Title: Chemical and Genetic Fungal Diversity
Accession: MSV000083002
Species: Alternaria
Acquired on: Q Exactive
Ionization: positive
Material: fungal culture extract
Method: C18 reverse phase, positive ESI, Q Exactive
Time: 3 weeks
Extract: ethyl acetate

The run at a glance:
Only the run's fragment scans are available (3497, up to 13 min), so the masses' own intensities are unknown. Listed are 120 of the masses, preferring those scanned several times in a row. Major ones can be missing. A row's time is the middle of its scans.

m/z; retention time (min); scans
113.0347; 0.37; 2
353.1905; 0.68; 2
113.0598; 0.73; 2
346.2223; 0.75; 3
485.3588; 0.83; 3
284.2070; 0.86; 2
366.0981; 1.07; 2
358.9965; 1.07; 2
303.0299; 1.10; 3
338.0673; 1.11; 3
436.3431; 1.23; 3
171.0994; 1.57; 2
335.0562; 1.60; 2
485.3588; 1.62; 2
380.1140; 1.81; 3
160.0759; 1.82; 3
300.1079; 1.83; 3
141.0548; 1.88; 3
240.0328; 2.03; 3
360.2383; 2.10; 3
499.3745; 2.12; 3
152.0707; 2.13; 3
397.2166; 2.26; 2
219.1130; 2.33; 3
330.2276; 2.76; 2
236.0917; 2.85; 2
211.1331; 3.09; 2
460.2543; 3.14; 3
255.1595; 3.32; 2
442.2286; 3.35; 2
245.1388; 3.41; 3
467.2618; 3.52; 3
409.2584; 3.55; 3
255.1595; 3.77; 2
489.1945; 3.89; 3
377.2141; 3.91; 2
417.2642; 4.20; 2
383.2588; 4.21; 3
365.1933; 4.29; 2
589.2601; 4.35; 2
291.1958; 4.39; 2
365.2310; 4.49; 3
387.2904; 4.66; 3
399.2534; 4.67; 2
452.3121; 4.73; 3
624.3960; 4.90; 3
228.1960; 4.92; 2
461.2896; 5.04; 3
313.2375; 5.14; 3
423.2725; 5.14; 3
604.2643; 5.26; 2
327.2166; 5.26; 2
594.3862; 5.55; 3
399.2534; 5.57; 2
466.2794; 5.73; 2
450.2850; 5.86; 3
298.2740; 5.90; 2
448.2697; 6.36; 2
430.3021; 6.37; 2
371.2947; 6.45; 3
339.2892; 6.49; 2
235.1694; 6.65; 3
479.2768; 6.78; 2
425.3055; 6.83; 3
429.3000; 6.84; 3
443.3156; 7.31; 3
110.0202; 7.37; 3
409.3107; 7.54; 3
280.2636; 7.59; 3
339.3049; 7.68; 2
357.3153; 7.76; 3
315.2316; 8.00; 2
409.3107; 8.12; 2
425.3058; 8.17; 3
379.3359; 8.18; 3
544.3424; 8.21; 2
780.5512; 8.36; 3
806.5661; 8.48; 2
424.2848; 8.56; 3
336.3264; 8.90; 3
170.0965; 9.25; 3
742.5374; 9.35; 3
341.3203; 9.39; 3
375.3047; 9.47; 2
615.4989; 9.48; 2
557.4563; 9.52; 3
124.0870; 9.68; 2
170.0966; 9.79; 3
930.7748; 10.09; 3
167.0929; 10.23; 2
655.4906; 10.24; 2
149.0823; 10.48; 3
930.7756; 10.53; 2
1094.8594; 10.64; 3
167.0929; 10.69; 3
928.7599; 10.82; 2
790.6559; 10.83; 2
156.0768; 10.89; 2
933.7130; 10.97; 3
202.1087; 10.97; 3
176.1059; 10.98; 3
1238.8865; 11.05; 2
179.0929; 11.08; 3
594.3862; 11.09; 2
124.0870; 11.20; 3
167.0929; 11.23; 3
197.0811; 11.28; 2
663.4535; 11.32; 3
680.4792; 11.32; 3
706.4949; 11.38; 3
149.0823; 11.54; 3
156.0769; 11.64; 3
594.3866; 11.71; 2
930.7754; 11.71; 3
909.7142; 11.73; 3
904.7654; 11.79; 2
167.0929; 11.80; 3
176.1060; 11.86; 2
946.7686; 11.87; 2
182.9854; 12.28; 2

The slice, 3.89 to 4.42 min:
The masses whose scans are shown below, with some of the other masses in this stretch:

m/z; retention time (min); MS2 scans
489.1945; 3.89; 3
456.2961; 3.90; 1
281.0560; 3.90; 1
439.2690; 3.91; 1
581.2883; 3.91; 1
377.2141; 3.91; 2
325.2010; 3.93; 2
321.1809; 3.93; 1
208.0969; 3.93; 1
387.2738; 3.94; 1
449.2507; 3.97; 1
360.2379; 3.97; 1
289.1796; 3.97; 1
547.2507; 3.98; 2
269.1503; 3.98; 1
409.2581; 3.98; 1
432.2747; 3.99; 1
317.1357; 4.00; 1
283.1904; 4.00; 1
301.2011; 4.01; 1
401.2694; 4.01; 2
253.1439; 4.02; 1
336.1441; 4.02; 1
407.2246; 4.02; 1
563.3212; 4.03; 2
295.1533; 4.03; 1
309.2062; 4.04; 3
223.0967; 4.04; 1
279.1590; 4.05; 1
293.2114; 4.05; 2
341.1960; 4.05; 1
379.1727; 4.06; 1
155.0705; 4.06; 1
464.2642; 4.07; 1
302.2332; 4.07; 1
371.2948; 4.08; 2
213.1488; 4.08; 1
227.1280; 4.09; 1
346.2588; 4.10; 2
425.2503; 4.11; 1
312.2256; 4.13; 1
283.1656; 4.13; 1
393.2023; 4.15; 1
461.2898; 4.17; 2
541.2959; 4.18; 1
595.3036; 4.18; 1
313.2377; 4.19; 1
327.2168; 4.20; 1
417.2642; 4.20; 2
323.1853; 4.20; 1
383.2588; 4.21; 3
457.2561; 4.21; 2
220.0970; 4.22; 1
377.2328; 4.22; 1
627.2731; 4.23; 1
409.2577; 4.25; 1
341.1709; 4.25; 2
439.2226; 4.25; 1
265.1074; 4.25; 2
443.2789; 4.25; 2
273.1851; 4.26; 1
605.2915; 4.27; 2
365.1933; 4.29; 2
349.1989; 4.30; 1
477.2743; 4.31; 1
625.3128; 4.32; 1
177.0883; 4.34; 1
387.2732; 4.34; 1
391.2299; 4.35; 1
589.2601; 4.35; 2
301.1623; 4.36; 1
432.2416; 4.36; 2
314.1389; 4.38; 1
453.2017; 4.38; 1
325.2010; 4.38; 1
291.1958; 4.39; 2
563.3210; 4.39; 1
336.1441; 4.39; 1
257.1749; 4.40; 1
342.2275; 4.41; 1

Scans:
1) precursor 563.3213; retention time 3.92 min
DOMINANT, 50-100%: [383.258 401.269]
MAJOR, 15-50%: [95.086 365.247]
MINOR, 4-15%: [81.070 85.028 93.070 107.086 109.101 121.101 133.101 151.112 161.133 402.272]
Likely formula C31H46O9 ([M+H]+, ion C31H47O9+).

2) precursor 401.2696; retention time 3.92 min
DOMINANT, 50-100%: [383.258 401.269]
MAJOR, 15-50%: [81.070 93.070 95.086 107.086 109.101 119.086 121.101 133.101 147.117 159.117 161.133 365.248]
Ion formula C25H37O4+; adduct and structure open.

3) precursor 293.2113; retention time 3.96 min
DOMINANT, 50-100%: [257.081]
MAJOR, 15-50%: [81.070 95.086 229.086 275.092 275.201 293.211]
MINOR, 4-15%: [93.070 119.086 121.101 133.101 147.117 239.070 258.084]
Ion formula C18H29O3+; adduct and structure open. Some main peaks are unassigned, so the spectrum may be mixed.

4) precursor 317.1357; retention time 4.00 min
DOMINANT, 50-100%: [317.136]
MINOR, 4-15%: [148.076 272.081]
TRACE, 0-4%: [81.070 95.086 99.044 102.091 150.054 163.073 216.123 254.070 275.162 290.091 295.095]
Ion formula C16H22NaO5+; adduct and structure open. This ion alone may not settle the call.

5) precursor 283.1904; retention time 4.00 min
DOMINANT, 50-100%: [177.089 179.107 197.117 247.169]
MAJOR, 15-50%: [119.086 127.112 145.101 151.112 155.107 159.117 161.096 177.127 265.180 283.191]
Ion formula C16H27O4+; adduct and structure open.

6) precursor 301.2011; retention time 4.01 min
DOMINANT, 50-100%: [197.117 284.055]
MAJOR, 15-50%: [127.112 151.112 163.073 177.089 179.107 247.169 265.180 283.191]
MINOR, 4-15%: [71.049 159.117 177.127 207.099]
Ion formula C16H29O5+; adduct and structure open. This ion alone may not settle the call.

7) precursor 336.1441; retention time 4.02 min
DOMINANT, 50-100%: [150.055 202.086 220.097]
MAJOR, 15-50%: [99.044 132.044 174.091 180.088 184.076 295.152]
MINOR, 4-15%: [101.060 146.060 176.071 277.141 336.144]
Candidate ion formulas, none certain: C17H22NO6+ 0.58. Mass differences fit C6H10O5 to 174.091. Fragments with one fitting formula: 101.060 C5H9O2+, 99.044 C5H7O2+.

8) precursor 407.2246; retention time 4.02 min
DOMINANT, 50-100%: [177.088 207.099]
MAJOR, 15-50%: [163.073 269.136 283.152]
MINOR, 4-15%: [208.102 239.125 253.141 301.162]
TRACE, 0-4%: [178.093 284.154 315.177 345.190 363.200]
Likely formula C15H30N6O7 ([M+H]+, ion C15H31N6O7+).
Candidates for C15H30N6O7 [M+H]+, with the chance of each: 49% COCOCN(COC)c1nc(N(CO)COC)nc(N(COC)COC)n1; 51% something else

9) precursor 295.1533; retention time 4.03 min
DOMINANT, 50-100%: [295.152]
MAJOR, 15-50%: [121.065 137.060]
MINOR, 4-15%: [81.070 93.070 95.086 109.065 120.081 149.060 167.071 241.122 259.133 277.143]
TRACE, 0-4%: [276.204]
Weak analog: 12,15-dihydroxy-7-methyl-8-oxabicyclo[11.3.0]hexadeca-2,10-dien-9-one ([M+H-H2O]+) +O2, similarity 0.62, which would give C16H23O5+. Candidate ion formulas, none certain: C16H23O5+ 0.81. The first would be C16H22O5 as [M+H]+. Mass differences fit H2O to 277.143, 2 H2O to 259.133, 3 H2O to 241.122. Fragments with one fitting formula: 137.060 C8H9O2+, 121.065 C8H9O+, 109.065 C7H9O+, 93.070 C7H9+.

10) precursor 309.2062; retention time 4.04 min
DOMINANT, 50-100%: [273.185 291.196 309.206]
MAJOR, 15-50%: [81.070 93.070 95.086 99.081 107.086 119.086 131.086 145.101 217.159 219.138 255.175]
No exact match. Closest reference: FA 18:2;O3 ([M+H-2H2O]+ 293.2111), shifted by +15.9949 (+O). 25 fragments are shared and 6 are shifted. That gives C18H29O4+. The scaffold is a hypothesis.

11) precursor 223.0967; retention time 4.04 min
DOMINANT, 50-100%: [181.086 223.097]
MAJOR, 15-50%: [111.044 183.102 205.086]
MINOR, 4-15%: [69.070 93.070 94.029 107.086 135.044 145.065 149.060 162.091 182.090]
Ion formula C12H15O4+; adduct and structure open.

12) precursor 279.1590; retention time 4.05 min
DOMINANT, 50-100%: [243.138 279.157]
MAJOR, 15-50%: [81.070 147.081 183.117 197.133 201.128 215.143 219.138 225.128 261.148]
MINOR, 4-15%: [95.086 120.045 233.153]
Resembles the [M+H]+ spectrum of Verrucarol (CC1=CC2OC3CC(O)C(C)(C2(CO)CC1)C31CO1, m/z 267.1591); the precursor differs by +C. 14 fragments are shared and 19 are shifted. So [M+H]+ of C16H22O4. The formula is firmer than the structure.

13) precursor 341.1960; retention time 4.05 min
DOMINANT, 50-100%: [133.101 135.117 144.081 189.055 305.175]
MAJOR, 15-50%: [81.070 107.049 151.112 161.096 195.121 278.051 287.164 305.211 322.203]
Likely formula C18H28O6 ([M+H]+, ion C18H29O6+).

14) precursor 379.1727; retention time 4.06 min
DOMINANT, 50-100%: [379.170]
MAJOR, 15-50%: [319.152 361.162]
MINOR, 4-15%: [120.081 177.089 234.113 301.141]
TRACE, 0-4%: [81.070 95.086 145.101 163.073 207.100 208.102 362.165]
Mass differences fit H2O to 361.162, C2H4O2 to 319.152. Fragments with one fitting formula: 145.101 C11H13+, 120.081 C8H10N+, 95.086 C7H11+, 81.070 C6H9+.

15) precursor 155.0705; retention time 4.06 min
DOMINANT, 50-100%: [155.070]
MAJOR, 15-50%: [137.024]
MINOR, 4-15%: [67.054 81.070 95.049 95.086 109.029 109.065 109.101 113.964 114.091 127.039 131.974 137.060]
Mass differences fit H2O to 137.060, CH2O2 to 109.065, C2H4O2 to 95.049, C2H2O3 to 81.070. Fragments with one fitting formula: 137.060 C8H9O2+, 109.065 C7H9O+, 95.049 C6H7O+, 81.070 C6H9+, 67.054 C5H7+.

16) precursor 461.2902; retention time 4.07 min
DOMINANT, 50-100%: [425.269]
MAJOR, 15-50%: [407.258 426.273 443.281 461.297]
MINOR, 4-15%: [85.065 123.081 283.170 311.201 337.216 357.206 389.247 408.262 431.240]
Ion formula C27H41O6+; adduct and structure open. Class: Steroids and steroid derivatives.

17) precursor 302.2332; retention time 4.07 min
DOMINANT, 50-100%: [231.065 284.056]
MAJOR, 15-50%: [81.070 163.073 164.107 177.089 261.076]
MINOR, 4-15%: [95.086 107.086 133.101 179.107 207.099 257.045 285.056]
Ion formula probably C16H32NO4+. This scan alone may not settle the call. Some main peaks are unassigned, so the spectrum may be mixed.

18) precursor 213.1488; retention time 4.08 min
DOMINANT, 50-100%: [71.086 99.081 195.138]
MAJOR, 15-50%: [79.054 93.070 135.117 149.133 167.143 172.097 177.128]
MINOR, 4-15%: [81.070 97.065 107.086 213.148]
Likely formula C12H20O3 ([M+H]+, ion C12H21O3+).

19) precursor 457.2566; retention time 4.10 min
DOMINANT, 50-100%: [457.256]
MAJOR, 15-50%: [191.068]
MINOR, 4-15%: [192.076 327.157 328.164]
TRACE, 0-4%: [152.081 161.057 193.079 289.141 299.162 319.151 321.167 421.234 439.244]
Likely formula C25H38O6 ([M+Na]+, ion C25H38NaO6+).

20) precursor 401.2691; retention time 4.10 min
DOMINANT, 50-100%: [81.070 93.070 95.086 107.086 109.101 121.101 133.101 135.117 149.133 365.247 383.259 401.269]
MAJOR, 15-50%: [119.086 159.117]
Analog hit: terpestacin | CC1=CCC2(C)C(=O)C(=O)C(=C(C)CO)C2CCC(C)C(O)CCC(C)=CCC1 | [M+H]+ | delta -2.0157 | -H2. (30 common, 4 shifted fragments) Formula C25H36O4, [M+H]+. Reads as two fewer hydrogens (one more ring or double bond). The formula is firmer than the structure.

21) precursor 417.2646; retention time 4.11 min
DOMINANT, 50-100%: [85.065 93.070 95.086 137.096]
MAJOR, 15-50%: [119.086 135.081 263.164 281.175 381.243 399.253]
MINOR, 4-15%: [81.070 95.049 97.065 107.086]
Ion formula probably C25H37O5+.

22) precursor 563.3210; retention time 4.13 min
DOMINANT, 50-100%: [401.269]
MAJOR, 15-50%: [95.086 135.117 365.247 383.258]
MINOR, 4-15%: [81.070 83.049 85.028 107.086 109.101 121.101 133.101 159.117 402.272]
Likely formula C31H46O9 ([M+H]+, ion C31H47O9+).

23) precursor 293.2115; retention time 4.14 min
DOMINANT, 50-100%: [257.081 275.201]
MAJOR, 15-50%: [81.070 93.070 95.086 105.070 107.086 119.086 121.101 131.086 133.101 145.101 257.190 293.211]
Ion formula C18H29O3+; adduct and structure open.

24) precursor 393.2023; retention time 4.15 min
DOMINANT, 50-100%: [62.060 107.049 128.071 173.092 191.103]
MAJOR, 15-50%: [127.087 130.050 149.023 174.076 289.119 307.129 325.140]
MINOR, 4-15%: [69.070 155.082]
Likely formula C20H28N2O6 ([M+H]+, ion C20H29N2O6+). Class: Carboxylic acids and derivatives.
Candidates for C20H28N2O6 [M+H]+, with the chance of each: 12% CC(C)=CCOc1ccc(CC(=O)NC(CCC(=O)NCCO)C(=O)O)cc1 (in silico); 88% something else

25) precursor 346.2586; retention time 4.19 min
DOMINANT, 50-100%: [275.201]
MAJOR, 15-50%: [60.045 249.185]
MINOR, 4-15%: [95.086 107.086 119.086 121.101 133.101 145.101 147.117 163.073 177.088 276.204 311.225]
Likely formula C18H32O5 ([M+NH4]+, ion C18H36NO5+).
Candidates for C18H32O5 [M+NH4]+, with the chance of each: 12% 9-epi-9-F1t-PhytoP, CCC1C(O)CC(O)C1C=CC(O)CCCCCCCC(=O)O; 88% something else

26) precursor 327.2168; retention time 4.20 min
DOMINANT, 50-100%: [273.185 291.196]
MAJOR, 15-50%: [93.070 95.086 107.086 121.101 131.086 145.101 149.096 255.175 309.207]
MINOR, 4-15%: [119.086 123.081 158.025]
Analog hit: FA 18:2;O3 | [M+H-H2O]+ | delta +15.9949 | +O. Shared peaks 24, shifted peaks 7. That gives C18H31O5+. Treat the relationship as a lead only.

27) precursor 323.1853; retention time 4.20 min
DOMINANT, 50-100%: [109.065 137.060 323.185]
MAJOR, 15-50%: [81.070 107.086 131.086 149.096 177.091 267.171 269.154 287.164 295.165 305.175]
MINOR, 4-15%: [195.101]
Ion formula C18H27O5+; adduct and structure open.

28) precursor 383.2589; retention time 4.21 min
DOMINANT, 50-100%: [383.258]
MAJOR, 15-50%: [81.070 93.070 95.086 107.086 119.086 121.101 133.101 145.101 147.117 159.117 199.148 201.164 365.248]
Ion formula probably C25H35O3+.

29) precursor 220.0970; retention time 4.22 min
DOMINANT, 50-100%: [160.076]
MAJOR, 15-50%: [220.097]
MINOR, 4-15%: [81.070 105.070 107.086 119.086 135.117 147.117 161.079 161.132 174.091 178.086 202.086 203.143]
Ion formula C12H14NO3+; adduct and structure open.

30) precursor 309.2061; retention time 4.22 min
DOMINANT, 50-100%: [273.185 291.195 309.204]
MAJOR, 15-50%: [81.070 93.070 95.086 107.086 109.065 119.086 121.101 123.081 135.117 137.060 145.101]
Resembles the [M+H-H2O]+ spectrum of FA 18:2;O3 (m/z 311.2217); the precursor differs by -H2. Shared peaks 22, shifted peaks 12. Ion formula C18H29O4+. Treat the relationship as a lead only.

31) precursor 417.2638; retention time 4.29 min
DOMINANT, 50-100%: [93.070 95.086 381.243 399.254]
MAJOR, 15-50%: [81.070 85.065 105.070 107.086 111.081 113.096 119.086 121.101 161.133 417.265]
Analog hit: Gitoxigenin | CC12CCC(O)CC1CCC1C2CCC2(C)C(C3=CC(=O)OC3)C(O)CC12O | [M+H-H2O]+ | delta +44.0262 | +C2H4O. 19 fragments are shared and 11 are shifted. That gives C25H37O5+. The scaffold is a hypothesis.

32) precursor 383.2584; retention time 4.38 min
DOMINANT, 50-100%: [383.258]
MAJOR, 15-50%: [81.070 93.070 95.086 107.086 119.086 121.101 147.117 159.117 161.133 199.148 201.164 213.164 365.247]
Ion formula probably C25H35O3+.

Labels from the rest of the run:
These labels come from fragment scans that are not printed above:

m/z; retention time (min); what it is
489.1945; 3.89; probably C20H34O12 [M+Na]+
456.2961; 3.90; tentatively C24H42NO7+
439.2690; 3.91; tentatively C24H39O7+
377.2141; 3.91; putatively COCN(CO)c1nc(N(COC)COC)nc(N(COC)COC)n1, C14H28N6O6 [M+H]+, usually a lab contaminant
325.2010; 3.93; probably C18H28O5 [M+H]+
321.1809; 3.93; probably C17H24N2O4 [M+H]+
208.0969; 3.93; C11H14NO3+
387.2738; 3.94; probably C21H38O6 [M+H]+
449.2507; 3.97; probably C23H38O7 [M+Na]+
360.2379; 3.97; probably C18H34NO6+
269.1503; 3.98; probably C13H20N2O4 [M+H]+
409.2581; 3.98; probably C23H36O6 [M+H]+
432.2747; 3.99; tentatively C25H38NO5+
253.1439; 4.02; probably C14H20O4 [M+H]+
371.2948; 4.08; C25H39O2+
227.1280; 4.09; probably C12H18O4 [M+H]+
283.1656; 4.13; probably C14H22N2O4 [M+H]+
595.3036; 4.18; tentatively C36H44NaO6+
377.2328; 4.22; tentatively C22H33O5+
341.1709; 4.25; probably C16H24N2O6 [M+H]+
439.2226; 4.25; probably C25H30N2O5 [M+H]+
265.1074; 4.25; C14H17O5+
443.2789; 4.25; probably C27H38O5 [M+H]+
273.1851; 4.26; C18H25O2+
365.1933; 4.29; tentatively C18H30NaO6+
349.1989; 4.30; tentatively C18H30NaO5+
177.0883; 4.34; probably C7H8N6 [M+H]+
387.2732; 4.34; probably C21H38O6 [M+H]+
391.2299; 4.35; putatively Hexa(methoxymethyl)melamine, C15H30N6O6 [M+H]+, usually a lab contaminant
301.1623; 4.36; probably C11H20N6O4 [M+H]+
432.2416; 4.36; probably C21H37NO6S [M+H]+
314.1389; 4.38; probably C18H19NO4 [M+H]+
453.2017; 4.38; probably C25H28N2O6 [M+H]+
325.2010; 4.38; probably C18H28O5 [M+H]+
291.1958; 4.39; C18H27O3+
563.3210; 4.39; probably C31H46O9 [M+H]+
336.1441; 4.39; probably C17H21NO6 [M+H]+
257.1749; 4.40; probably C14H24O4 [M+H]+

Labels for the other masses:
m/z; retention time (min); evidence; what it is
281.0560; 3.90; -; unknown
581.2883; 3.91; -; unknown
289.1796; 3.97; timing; probably [M+H-2H2O]+ of the molecule that gives 325.2010 (C18H28O5)
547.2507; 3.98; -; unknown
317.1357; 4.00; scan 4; probably C16H22NaO5+
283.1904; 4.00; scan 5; C16H27O4+
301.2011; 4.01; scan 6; probably C16H29O5+
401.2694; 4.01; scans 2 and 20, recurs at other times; probably C25H36O4 [M+H]+ (perhaps background, or a peak's tail)
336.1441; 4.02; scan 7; unknown
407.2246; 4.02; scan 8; probably C15H30N6O7 [M+H]+
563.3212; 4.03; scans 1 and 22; probably C31H46O9 [M+H]+
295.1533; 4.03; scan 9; unknown
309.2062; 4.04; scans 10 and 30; C18H29O4+
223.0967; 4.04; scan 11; C12H15O4+
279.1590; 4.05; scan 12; probably C16H22O4 [M+H]+
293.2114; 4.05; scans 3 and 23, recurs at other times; probably C18H29O3+ (the spectrum may be mixed) (perhaps background, or a peak's tail)
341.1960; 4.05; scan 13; probably C18H28O6 [M+H]+
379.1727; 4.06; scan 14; unknown
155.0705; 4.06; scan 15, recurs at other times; unknown (perhaps background, or a peak's tail)
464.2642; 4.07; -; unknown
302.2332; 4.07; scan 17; tentatively C16H32NO4+ (the spectrum may be mixed)
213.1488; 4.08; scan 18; probably C12H20O3 [M+H]+
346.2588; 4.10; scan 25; probably C18H32O5 [M+NH4]+
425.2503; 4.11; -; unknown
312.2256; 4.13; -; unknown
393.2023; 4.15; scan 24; probably C20H28N2O6 [M+H]+
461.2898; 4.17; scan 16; C27H41O6+
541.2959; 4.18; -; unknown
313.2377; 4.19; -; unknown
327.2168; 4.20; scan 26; C18H31O5+
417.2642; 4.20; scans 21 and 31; tentatively C25H37O5+
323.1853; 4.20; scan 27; C18H27O5+
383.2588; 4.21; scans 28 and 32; tentatively C25H35O3+
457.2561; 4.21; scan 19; probably C25H38O6 [M+Na]+
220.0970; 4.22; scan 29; C12H14NO3+
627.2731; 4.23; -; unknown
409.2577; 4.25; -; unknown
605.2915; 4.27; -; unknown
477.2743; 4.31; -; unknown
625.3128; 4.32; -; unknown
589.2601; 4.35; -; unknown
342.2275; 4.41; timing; probably [M+NH4]+ of the molecule that gives 325.2010 (C18H28O5)

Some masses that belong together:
- At 3.93 min, 2 masses probably come from one molecule, C18H28O5: 325.2010 [M+H]+ and 289.1796 [M+H-2H2O]+.
- At 4.38 min, 2 masses probably come from one molecule, C18H28O5: 325.2010 [M+H]+ and 342.2275 [M+NH4]+.